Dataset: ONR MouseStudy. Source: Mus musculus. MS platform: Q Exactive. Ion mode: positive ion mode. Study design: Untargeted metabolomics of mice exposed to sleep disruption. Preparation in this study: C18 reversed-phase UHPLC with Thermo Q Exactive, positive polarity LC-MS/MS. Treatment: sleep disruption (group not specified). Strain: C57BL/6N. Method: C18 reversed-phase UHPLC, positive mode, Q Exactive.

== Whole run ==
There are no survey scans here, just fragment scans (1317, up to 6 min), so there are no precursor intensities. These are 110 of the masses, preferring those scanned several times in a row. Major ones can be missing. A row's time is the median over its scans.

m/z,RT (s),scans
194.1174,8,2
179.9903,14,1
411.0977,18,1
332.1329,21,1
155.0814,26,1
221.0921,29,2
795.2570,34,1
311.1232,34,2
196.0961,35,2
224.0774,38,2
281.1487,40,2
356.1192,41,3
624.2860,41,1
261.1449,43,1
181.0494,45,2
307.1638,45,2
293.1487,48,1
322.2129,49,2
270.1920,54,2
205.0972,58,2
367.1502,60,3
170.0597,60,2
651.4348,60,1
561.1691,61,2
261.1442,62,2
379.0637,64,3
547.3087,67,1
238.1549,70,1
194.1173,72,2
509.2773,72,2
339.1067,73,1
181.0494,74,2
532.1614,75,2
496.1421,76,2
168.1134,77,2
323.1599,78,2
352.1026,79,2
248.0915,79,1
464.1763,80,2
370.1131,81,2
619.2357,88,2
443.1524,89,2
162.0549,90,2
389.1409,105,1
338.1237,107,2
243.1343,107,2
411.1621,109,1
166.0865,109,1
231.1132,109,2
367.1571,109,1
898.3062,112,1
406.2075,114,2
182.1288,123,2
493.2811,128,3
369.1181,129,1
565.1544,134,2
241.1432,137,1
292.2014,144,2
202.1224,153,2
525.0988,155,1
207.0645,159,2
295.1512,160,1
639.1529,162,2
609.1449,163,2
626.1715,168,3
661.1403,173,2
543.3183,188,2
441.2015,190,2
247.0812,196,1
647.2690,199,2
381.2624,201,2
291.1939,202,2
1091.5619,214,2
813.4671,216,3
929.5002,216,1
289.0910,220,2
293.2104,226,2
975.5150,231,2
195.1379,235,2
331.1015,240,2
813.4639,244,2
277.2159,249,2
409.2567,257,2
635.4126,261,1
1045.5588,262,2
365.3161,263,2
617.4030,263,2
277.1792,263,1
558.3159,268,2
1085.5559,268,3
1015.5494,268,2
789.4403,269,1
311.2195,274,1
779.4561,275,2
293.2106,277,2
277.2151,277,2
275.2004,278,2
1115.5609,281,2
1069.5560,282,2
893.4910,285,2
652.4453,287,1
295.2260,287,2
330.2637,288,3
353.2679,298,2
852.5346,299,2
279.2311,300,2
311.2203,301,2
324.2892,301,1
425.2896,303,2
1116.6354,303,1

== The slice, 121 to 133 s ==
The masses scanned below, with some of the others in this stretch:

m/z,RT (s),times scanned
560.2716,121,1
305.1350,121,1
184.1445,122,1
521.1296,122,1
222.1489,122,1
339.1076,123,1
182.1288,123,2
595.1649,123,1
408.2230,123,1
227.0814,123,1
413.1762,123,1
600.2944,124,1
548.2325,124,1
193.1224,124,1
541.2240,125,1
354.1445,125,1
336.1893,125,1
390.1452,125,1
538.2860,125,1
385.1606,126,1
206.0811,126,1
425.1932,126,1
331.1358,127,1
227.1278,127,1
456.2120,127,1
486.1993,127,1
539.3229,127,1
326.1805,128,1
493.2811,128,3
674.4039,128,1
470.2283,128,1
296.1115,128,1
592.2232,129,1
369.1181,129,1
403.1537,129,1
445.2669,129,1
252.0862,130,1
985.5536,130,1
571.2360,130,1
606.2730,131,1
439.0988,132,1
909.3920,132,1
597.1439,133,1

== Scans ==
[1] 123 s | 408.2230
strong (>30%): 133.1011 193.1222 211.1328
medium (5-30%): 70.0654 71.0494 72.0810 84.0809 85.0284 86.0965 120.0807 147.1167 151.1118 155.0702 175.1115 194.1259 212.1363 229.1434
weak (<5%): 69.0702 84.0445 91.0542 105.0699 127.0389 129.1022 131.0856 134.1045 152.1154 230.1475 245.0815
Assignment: Ion C18H34NO9+, likely [M+NH4]+ of C18H30O9; structure open. Class: Fatty Acyls.
Annotated peaks:
- m/z 229.1434 C12H21O4+
- m/z 211.1328 C12H19O3+
- m/z 193.1222 C12H17O2+
- m/z 175.1115 C12H15O+
- m/z 155.0702 C8H11O3+
- m/z 151.1118 C10H15O+
- m/z 147.1167 C11H15+
- m/z 133.1011 C10H13+
- m/z 131.0856 C10H11+
- m/z 85.0284 C4H5O2+
- m/z 71.0494 C4H7O+
Chance of each structure for C18H30O9 [M+NH4]+:
- 11-hydroxy-9,10-dihydrojasmonic acid 11-glucoside, CC(CCCC1C(=O)CCC1CC(=O)O)OC1OC(CO)C(O)C(O)C1O, p=0.15
- something else, p=0.85

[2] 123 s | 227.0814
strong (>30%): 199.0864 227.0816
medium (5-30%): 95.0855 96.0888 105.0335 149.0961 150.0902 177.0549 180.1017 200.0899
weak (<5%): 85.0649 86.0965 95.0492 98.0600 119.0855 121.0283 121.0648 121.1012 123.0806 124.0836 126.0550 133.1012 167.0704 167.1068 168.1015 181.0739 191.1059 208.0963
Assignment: Ion C13H11N2O2+, likely [M+H]+ of C13H10N2O2; structure open.
Annotated peaks:
- m/z 227.0816 C13H11N2O2+ precursor
- m/z 199.0864 C12H11N2O+ (CO lost)
- m/z 105.0335 C7H5O+
- m/z 95.0492 C6H7O+

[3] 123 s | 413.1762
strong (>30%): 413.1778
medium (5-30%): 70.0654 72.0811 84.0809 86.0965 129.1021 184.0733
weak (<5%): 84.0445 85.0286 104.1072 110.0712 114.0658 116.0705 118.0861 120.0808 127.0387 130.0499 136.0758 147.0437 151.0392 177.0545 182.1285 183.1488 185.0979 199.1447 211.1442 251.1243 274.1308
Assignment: Elutes with scan 1, and the two masses fit one molecule, C18H30O9, as [M+NH4]+ there and [M+Na]+ here. From this scan alone: Losses from the precursor: C6H10O5 to 251.1243. Fragments with one fitting formula: 130.0499 C5H8NO3+, 120.0808 C8H10N+, 118.0861 C5H12NO2+, 116.0705 C5H10NO2+, 114.0658 C4H8N3O+, 104.1072 C5H14NO+, 86.0965 C5H12N+, 85.0286 C4H5O2+, 84.0809 C5H10N+, 84.0445 C4H6NO+, 72.0811 C4H10N+, 70.0654 C4H8N+.

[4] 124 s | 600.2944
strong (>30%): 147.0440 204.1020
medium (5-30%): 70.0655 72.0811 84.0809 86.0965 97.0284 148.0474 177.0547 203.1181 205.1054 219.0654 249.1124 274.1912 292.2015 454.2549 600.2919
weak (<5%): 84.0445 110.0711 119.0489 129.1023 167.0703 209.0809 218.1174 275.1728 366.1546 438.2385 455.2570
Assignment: Ion C31H42N3O9+, likely [M+H]+ of C31H41N3O9; structure open.
Annotated peaks:
- m/z 600.2919 C31H42N3O9+ precursor
- m/z 454.2549 C22H36N3O7+
- m/z 438.2385 C25H32N3O4+
- m/z 292.2015 C16H26N3O2+
- m/z 274.1912 C16H24N3O+
- m/z 249.1124 C14H17O4+
- m/z 219.0654 C12H11O4+
- m/z 218.1174 C13H16NO2+
- m/z 204.1020 C12H14NO2+
- m/z 203.1181 C12H15N2O+
- m/z 177.0547 C10H9O3+
- m/z 147.0440 C9H7O2+
- m/z 129.1023 C6H13N2O+
- m/z 97.0284 C5H5O2+
- m/z 86.0965 C5H12N+
- m/z 84.0809 C5H10N+
- m/z 72.0811 C4H10N+
- m/z 70.0655 C4H8N+

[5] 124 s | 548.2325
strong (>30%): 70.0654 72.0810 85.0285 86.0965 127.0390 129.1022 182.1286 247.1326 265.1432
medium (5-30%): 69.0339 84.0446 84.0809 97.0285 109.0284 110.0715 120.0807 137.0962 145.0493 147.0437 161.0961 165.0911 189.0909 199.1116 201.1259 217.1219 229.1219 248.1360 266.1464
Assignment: The ion is C24H38NO13+.
Annotated peaks:
- m/z 265.1432 C15H21O4+
- m/z 247.1326 C15H19O3+
- m/z 229.1219 C15H17O2+
- m/z 217.1219 C14H17O2+
- m/z 199.1116 C14H15O+
- m/z 189.0909 C12H13O2+
- m/z 165.0911 C10H13O2+
- m/z 161.0961 C11H13O+
- m/z 147.0437 C9H7O2+
- m/z 145.0493 C6H9O4+
- m/z 137.0962 C9H13O+
- m/z 127.0390 C6H7O3+
- m/z 109.0284 C6H5O2+
- m/z 97.0285 C5H5O2+
- m/z 85.0285 C4H5O2+
- m/z 69.0339 C4H5O+

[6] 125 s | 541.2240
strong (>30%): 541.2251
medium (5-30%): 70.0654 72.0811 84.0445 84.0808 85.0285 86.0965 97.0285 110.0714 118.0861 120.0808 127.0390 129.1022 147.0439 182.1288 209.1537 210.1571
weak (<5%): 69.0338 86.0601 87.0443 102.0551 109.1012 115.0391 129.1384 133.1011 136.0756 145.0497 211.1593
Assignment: Fragments with one fitting formula: 133.1011 C10H13+, 129.1384 C7H17N2+, 120.0808 C8H10N+, 118.0861 C5H12NO2+, 115.0391 C5H7O3+, 109.1012 C8H13+, 102.0551 C4H8NO2+, 87.0443 C4H7O2+, 86.0965 C5H12N+, 86.0601 C4H8NO+, 85.0285 C4H5O2+, 84.0808 C5H10N+, 84.0445 C4H6NO+, 72.0811 C4H10N+, 70.0654 C4H8N+, 69.0338 C4H5O+.

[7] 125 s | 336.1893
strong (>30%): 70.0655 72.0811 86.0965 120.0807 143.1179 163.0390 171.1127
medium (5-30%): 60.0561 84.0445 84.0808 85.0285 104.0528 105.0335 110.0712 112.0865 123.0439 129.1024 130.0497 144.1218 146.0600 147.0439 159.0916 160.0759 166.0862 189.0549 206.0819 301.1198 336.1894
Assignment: Ion C17H26N3O4+, likely [M+H]+ of C17H25N3O4; structure open.
Annotated peaks:
- m/z 336.1894 C17H26N3O4+ precursor
- m/z 206.0819 C11H12NO3+
- m/z 189.0549 C11H9O3+
- m/z 171.1127 C8H15N2O2+
- m/z 166.0862 C9H12NO2+
- m/z 163.0390 C9H7O3+
- m/z 160.0759 C10H10NO+
- m/z 159.0916 C10H11N2+
- m/z 147.0439 C9H7O2+
- m/z 146.0600 C9H8NO+
- m/z 143.1179 C7H15N2O+
- m/z 130.0497 C5H8NO3+
- m/z 129.1024 C6H13N2O+
- m/z 123.0439 C7H7O2+
- m/z 120.0807 C8H10N+
- m/z 112.0865 C5H10N3+
- m/z 110.0712 C5H8N3+
- m/z 105.0335 C7H5O+
- m/z 86.0965 C5H12N+
- m/z 85.0285 C4H5O2+
- m/z 84.0808 C5H10N+
- m/z 84.0445 C4H6NO+
- m/z 72.0811 C4H10N+
- m/z 70.0655 C4H8N+
Chance of each structure for C17H25N3O4 [M+H]+:
- Gly-Leu-Phe, CC(C)CC(NC(=O)CN)C(=O)NC(Cc1ccccc1)C(=O)O, p=0.08
- Ala-Val-Phe, CC(N)C(=O)NC(C(=O)NC(Cc1ccccc1)C(=O)O)C(C)C, p=0.06
- Val-Ala-Phe, CC(NC(=O)C(N)C(C)C)C(=O)NC(Cc1ccccc1)C(=O)O, p=0.04
- something else, p=0.82

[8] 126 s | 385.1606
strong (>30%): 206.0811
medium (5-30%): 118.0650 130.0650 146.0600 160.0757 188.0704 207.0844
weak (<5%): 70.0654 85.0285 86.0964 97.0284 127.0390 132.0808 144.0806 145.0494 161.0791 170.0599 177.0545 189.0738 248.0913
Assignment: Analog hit: Cnidioside A | O=C(O)CCc1cc2ccoc2cc1OC1OC(CO)C(O)C(O)C1O | [M+NH4]+ | delta -0.9840 | +HN -O. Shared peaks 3, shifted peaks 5. So [M+NH4]+ of C17H21NO8. The scaffold is a hypothesis.
Annotated peaks:
- m/z 206.0811 C11H12NO3+
- m/z 188.0704 C11H10NO2+
- m/z 160.0757 C10H10NO+
- m/z 146.0600 C9H8NO+
- m/z 145.0494 C6H9O4+
- m/z 132.0808 C9H10N+
- m/z 118.0650 C8H8N+
- m/z 97.0284 C5H5O2+
- m/z 85.0285 C4H5O2+

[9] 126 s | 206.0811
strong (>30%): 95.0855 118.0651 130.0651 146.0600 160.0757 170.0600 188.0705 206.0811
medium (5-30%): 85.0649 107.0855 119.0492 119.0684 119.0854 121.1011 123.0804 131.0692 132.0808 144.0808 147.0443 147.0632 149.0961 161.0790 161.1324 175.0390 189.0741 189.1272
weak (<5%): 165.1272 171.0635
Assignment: [M+H]+ of C11H11NO3. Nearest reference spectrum Indolelactic acid, O=C(O)C(O)Cc1c[nH]c2ccccc12; the fit is partial, so an isomer is as likely.
Annotated peaks:
- m/z 206.0811 C11H12NO3+ precursor
- m/z 188.0705 C11H10NO2+ (H2O lost)
- m/z 170.0600 C11H8NO+ (2 H2O lost)
- m/z 160.0757 C10H10NO+ (CH2O2 lost)
- m/z 146.0600 C9H8NO+ (C2H4O2 lost)
- m/z 144.0808 C10H10N+ (CH2O3 lost)
- m/z 132.0808 C9H10N+ (C2H2O3 lost)
- m/z 130.0651 C9H8N+ (C2H4O3 lost)
- m/z 118.0651 C8H8N+ (C3H4O3 lost)

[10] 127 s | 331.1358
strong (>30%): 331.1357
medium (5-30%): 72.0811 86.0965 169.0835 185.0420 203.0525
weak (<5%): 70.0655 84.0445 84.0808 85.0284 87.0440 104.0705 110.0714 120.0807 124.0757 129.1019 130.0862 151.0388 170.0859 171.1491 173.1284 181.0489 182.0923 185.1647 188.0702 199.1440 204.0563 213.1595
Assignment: Losses from the precursor: C6H10O5 to 169.0835. Fragments with one fitting formula: 120.0807 C8H10N+, 104.0705 C4H10NO2+, 87.0440 C4H7O2+, 86.0965 C5H12N+, 84.0808 C5H10N+, 84.0445 C4H6NO+, 72.0811 C4H10N+, 70.0655 C4H8N+.

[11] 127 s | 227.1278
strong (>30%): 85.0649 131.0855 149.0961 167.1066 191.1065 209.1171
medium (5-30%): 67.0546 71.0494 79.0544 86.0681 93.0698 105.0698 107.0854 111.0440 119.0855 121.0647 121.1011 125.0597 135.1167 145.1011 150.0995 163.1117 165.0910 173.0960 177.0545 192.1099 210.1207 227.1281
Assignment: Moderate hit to 12-hydroxyjasmonic acid, O=C(O)CC1CCC(=O)C1CC=CCCO; C12H18O4 as [M+H]+. The formula is firmer than the structure.
Annotated peaks:
- m/z 227.1281 C12H19O4+ precursor
- m/z 209.1171 C12H17O3+ (H2O lost)
- m/z 191.1065 C12H15O2+ (2 H2O lost)
- m/z 173.0960 C12H13O+ (3 H2O lost)
- m/z 167.1066 C10H15O2+ (C2H4O2 lost)
- m/z 165.0910 C10H13O2+ (C2H6O2 lost)
- m/z 163.1117 C11H15O+ (CH2O2 + H2O lost)
- m/z 149.0961 C10H13O+ (C2H6O3 lost)
- m/z 145.1011 C11H13+
- m/z 131.0855 C10H11+
- m/z 125.0597 C7H9O2+
- m/z 119.0855 C9H11+
- m/z 111.0440 C6H7O2+
- m/z 105.0698 C8H9+
- m/z 93.0698 C7H9+
- m/z 85.0649 C5H9O+
- m/z 79.0544 C6H7+
- m/z 71.0494 C4H7O+
- m/z 67.0546 C5H7+

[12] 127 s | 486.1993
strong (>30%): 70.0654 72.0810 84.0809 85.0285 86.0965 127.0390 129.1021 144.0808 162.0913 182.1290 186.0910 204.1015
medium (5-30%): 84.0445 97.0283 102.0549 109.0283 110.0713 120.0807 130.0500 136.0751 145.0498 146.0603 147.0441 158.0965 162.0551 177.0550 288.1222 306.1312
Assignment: Fragments with one fitting formula: 158.0965 C11H12N+, 144.0808 C10H10N+, 130.0500 C5H8NO3+, 120.0807 C8H10N+, 102.0549 C4H8NO2+, 86.0965 C5H12N+, 85.0285 C4H5O2+, 84.0809 C5H10N+, 84.0445 C4H6NO+, 72.0810 C4H10N+, 70.0654 C4H8N+.

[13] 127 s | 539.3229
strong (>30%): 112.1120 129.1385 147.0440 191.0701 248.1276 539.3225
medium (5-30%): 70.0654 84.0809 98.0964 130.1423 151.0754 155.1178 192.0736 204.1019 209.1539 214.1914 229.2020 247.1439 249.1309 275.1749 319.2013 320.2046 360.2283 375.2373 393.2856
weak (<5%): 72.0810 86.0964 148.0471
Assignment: Ion C30H43N4O5+, likely [M+H]+ of C30H42N4O5; structure open.
Annotated peaks:
- m/z 539.3225 C30H43N4O5+ precursor
- m/z 393.2856 C21H37N4O3+
- m/z 375.2373 C20H31N4O3+
- m/z 360.2283 C20H30N3O3+
- m/z 319.2013 C18H27N2O3+
- m/z 275.1749 C16H23N2O2+
- m/z 248.1276 C14H18NO3+
- m/z 247.1439 C14H19N2O2+
- m/z 229.2020 C11H25N4O+
- m/z 214.1914 C11H24N3O+
- m/z 209.1539 C13H21O2+
- m/z 204.1019 C12H14NO2+
- m/z 191.0701 C11H11O3+
- m/z 155.1178 C8H15N2O+
- m/z 151.0754 C9H11O2+
- m/z 147.0440 C9H7O2+
- m/z 129.1385 C7H17N2+
- m/z 112.1120 C7H14N+
- m/z 98.0964 C6H12N+
- m/z 86.0964 C5H12N+
- m/z 84.0809 C5H10N+
- m/z 72.0810 C4H10N+
- m/z 70.0654 C4H8N+
Chance of each structure for C30H42N4O5 [M+H]+:
- COc1ccc(C=CC(=O)N2CCCCNCCCNC(c3ccc(O)cc3)CC(=O)NCCC2)cc1OC (in silico), p=0.13
- something else, p=0.87

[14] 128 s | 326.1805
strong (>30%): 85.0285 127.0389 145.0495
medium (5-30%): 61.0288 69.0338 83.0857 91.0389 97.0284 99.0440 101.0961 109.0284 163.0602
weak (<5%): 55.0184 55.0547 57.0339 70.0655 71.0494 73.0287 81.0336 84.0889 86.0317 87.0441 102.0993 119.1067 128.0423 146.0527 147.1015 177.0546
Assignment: Ion C13H28NO8+, likely [M+NH4]+ of C13H24O8; structure open.
Annotated peaks:
- m/z 163.0602 C6H11O5+
- m/z 147.1015 C7H15O3+
- m/z 145.0495 C6H9O4+
- m/z 127.0389 C6H7O3+
- m/z 109.0284 C6H5O2+
- m/z 101.0961 C6H13O+
- m/z 99.0440 C5H7O2+
- m/z 97.0284 C5H5O2+
- m/z 91.0389 C3H7O3+
- m/z 85.0285 C4H5O2+
- m/z 83.0857 C6H11+
- m/z 69.0338 C4H5O+
- m/z 61.0288 C2H5O2+

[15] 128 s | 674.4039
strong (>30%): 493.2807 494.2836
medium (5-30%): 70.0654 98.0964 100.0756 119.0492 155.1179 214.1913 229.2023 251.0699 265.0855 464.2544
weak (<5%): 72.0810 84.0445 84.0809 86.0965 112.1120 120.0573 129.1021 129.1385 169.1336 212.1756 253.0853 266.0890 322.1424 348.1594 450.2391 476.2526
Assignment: Fragments with one fitting formula: 98.0964 C6H12N+, 70.0654 C4H8N+.

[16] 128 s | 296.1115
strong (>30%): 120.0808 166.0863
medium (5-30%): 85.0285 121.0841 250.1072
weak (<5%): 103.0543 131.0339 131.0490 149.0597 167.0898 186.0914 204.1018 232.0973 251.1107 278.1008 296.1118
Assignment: Ion C14H18NO6+, likely [M+H]+ of C14H17NO6; structure open. Class: Carboxylic acids and derivatives.
Annotated peaks:
- m/z 296.1118 C14H18NO6+ precursor
- m/z 250.1072 C13H16NO4+ (CH2O2 lost)
- m/z 166.0863 C9H12NO2+
- m/z 120.0808 C8H10N+
- m/z 85.0285 C4H5O2+
Chance of each structure for C14H17NO6 [M+H]+:
- O=C(CCC(O)C(=O)O)NC(Cc1ccccc1)C(=O)O (in silico), p=0.20
- 2-[[(1R)-1-carboxy-2-phenylethyl]amino]pentanedioic acid, O=C(O)CCC(NC(Cc1ccccc1)C(=O)O)C(=O)O, p=0.03
- something else, p=0.77

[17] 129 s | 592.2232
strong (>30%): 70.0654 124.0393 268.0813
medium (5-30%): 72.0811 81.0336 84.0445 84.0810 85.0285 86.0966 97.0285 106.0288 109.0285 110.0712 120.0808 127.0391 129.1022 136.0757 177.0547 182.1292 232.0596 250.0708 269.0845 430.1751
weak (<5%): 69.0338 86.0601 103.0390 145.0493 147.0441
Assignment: Formula candidates: C25H38NO15+ 0.67. Under C25H38NO15+: assigned product ions: 268.0813 C12H14NO6+, 250.0708 C12H12NO5+, 232.0596 C12H10NO4+, 177.0547 C10H9O3+, 147.0441 C9H7O2+, 145.0493 C6H9O4+, 127.0391 C6H7O3+, 109.0285 C6H5O2+, 103.0390 C4H7O3+, 97.0285 C5H5O2+, 85.0285 C4H5O2+, 81.0336 C5H5O+, 69.0338 C4H5O+.

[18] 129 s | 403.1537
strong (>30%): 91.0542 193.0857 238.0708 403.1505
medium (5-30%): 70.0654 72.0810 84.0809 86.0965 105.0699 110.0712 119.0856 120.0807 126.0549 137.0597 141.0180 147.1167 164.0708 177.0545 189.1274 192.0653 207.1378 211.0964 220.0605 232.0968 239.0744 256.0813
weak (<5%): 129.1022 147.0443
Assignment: Formula candidates: C17H27N2O7S+ 0.10. Fragments with one fitting formula: 147.1167 C11H15+, 120.0807 C8H10N+, 119.0856 C9H11+, 105.0699 C8H9+, 91.0542 C7H7+, 86.0965 C5H12N+, 84.0809 C5H10N+, 72.0810 C4H10N+, 70.0654 C4H8N+.

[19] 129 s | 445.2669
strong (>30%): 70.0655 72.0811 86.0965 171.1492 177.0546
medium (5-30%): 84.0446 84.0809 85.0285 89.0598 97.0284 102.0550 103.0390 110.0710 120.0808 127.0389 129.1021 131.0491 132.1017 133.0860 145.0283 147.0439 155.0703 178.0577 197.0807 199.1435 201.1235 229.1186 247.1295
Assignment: Ion C20H37N4O7+, likely [M+H]+ of C20H36N4O7; structure open.
Annotated peaks:
- m/z 247.1295 C10H19N2O5+
- m/z 229.1186 C10H17N2O4+
- m/z 201.1235 C9H17N2O3+
- m/z 199.1435 C10H19N2O2+
- m/z 197.0807 C10H13O4+
- m/z 177.0546 C10H9O3+
- m/z 171.1492 C9H19N2O+
- m/z 155.0703 C8H11O3+
- m/z 147.0439 C9H7O2+
- m/z 145.0283 C9H5O2+
- m/z 133.0860 C6H13O3+
- m/z 132.1017 C6H14NO2+
- m/z 131.0491 C9H7O+
- m/z 129.1021 C6H13N2O+
- m/z 127.0389 C6H7O3+
- m/z 120.0808 C8H10N+
- m/z 110.0710 C5H8N3+
- m/z 103.0390 C4H7O3+
- m/z 102.0550 C4H8NO2+
- m/z 97.0284 C5H5O2+
- m/z 89.0598 C4H9O2+
- m/z 86.0965 C5H12N+
- m/z 85.0285 C4H5O2+
- m/z 84.0809 C5H10N+
- m/z 84.0446 C4H6NO+
- m/z 72.0811 C4H10N+
- m/z 70.0655 C4H8N+

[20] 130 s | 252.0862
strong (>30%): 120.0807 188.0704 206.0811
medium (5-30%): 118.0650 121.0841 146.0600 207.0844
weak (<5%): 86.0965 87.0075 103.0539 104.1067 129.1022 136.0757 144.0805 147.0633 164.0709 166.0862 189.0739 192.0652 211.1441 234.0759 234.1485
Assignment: [M+H]+ of C12H13NO5, probably n-carboxyacetyl-d-phenylalanine, O=C(O)CC(=O)NC(Cc1ccccc1)C(=O)O.
Annotated peaks:
- m/z 206.0811 C11H12NO3+ (CH2O2 lost)
- m/z 188.0704 C11H10NO2+ (CH2O2 + H2O lost)
- m/z 166.0862 C9H12NO2+ (C3H2O3 lost)
- m/z 146.0600 C9H8NO+
- m/z 120.0807 C8H10N+ phenylalanine immonium
- m/z 118.0650 C8H8N+
Chance of each structure for C12H13NO5 [M+H]+:
- n-carboxyacetyl-d-phenylalanine, O=C(O)CC(=O)NC(Cc1ccccc1)C(=O)O, p=0.75
- something else, p=0.25

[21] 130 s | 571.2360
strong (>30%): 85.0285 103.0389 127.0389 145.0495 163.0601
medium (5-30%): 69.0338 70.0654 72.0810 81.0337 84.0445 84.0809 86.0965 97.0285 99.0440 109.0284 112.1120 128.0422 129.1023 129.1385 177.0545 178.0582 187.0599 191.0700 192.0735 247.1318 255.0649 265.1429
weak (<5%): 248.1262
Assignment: Losses from the precursor: C12H20O10 to 247.1318. Fragments with one fitting formula: 129.1385 C7H17N2+, 112.1120 C7H14N+, 103.0389 C4H7O3+, 86.0965 C5H12N+, 85.0285 C4H5O2+, 84.0809 C5H10N+, 84.0445 C4H6NO+, 81.0337 C5H5O+, 72.0810 C4H10N+, 70.0654 C4H8N+, 69.0338 C4H5O+.

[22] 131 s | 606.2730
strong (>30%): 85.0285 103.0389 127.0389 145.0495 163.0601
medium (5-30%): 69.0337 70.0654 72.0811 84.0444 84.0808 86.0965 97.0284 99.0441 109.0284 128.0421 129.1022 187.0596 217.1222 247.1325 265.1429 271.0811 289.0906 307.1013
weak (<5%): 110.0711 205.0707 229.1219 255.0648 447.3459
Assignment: The ion is C27H44NO14+.
Annotated peaks:
- m/z 307.1013 C12H19O9+
- m/z 289.0906 C12H17O8+
- m/z 271.0811 C12H15O7+
- m/z 265.1429 C15H21O4+
- m/z 255.0648 C15H11O4+
- m/z 247.1325 C15H19O3+
- m/z 229.1219 C15H17O2+
- m/z 217.1222 C14H17O2+
- m/z 205.0707 C8H13O6+
- m/z 187.0596 C8H11O5+
- m/z 163.0601 C6H11O5+
- m/z 145.0495 C6H9O4+
- m/z 127.0389 C6H7O3+
- m/z 109.0284 C6H5O2+
- m/z 103.0389 C4H7O3+
- m/z 99.0441 C5H7O2+
- m/z 97.0284 C5H5O2+
- m/z 85.0285 C4H5O2+
- m/z 69.0337 C4H5O+

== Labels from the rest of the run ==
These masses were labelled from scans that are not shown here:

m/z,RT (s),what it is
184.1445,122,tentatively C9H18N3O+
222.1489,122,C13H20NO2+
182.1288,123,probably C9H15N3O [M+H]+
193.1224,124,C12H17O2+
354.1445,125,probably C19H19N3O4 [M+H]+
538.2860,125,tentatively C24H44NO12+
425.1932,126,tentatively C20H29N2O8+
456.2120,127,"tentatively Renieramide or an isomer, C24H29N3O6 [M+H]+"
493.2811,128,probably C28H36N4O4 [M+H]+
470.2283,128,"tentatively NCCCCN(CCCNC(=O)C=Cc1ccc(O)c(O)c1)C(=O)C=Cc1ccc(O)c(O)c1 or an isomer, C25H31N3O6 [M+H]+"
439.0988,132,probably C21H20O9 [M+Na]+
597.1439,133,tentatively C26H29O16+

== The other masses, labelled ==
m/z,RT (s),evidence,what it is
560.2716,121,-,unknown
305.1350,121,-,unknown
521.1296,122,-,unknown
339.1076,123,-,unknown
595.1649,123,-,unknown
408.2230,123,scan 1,probably C18H30O9 [M+NH4]+
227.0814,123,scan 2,probably C13H10N2O2 [M+H]+
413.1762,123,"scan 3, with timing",probably [M+Na]+ of the molecule that gives 408.2230 (C18H30O9)
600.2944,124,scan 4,probably C31H41N3O9 [M+H]+
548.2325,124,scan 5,C24H38NO13+
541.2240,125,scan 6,unknown
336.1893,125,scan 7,probably C17H25N3O4 [M+H]+
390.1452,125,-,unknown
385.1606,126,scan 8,probably C17H21NO8 [M+NH4]+
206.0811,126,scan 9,"tentatively Indolelactic acid or an isomer, C11H11NO3 [M+H]+"
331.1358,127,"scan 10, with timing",probably [M+Na]+ of the molecule that gives 326.1805 (C13H24O8)
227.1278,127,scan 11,"tentatively 12-hydroxyjasmonic acid or an isomer, C12H18O4 [M+H]+"
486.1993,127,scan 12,unknown
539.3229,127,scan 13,probably C30H42N4O5 [M+H]+
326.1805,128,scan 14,probably C13H24O8 [M+NH4]+
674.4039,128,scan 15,unknown
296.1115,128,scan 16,probably C14H17NO6 [M+H]+
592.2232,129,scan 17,unknown
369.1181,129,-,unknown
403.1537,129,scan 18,unknown
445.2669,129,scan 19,probably C20H36N4O7 [M+H]+
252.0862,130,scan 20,"likely n-carboxyacetyl-d-phenylalanine, C12H13NO5 [M+H]+"
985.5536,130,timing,probably [2M+H]+ of the molecule that gives 493.2811 (C28H36N4O4)
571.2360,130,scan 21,unknown
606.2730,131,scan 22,C27H44NO14+
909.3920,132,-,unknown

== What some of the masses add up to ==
- At 123 s, 2 masses probably come from one molecule, C18H30O9: 408.2230 [M+NH4]+ and 413.1762 [M+Na]+.
- At 128 s, 2 masses probably come from one molecule, C13H24O8: 326.1805 [M+NH4]+ and 331.1358 [M+Na]+.
- At 128 s, 2 masses probably come from one molecule, C28H36N4O4: 493.2811 [M+H]+ and 985.5536 [2M+H]+.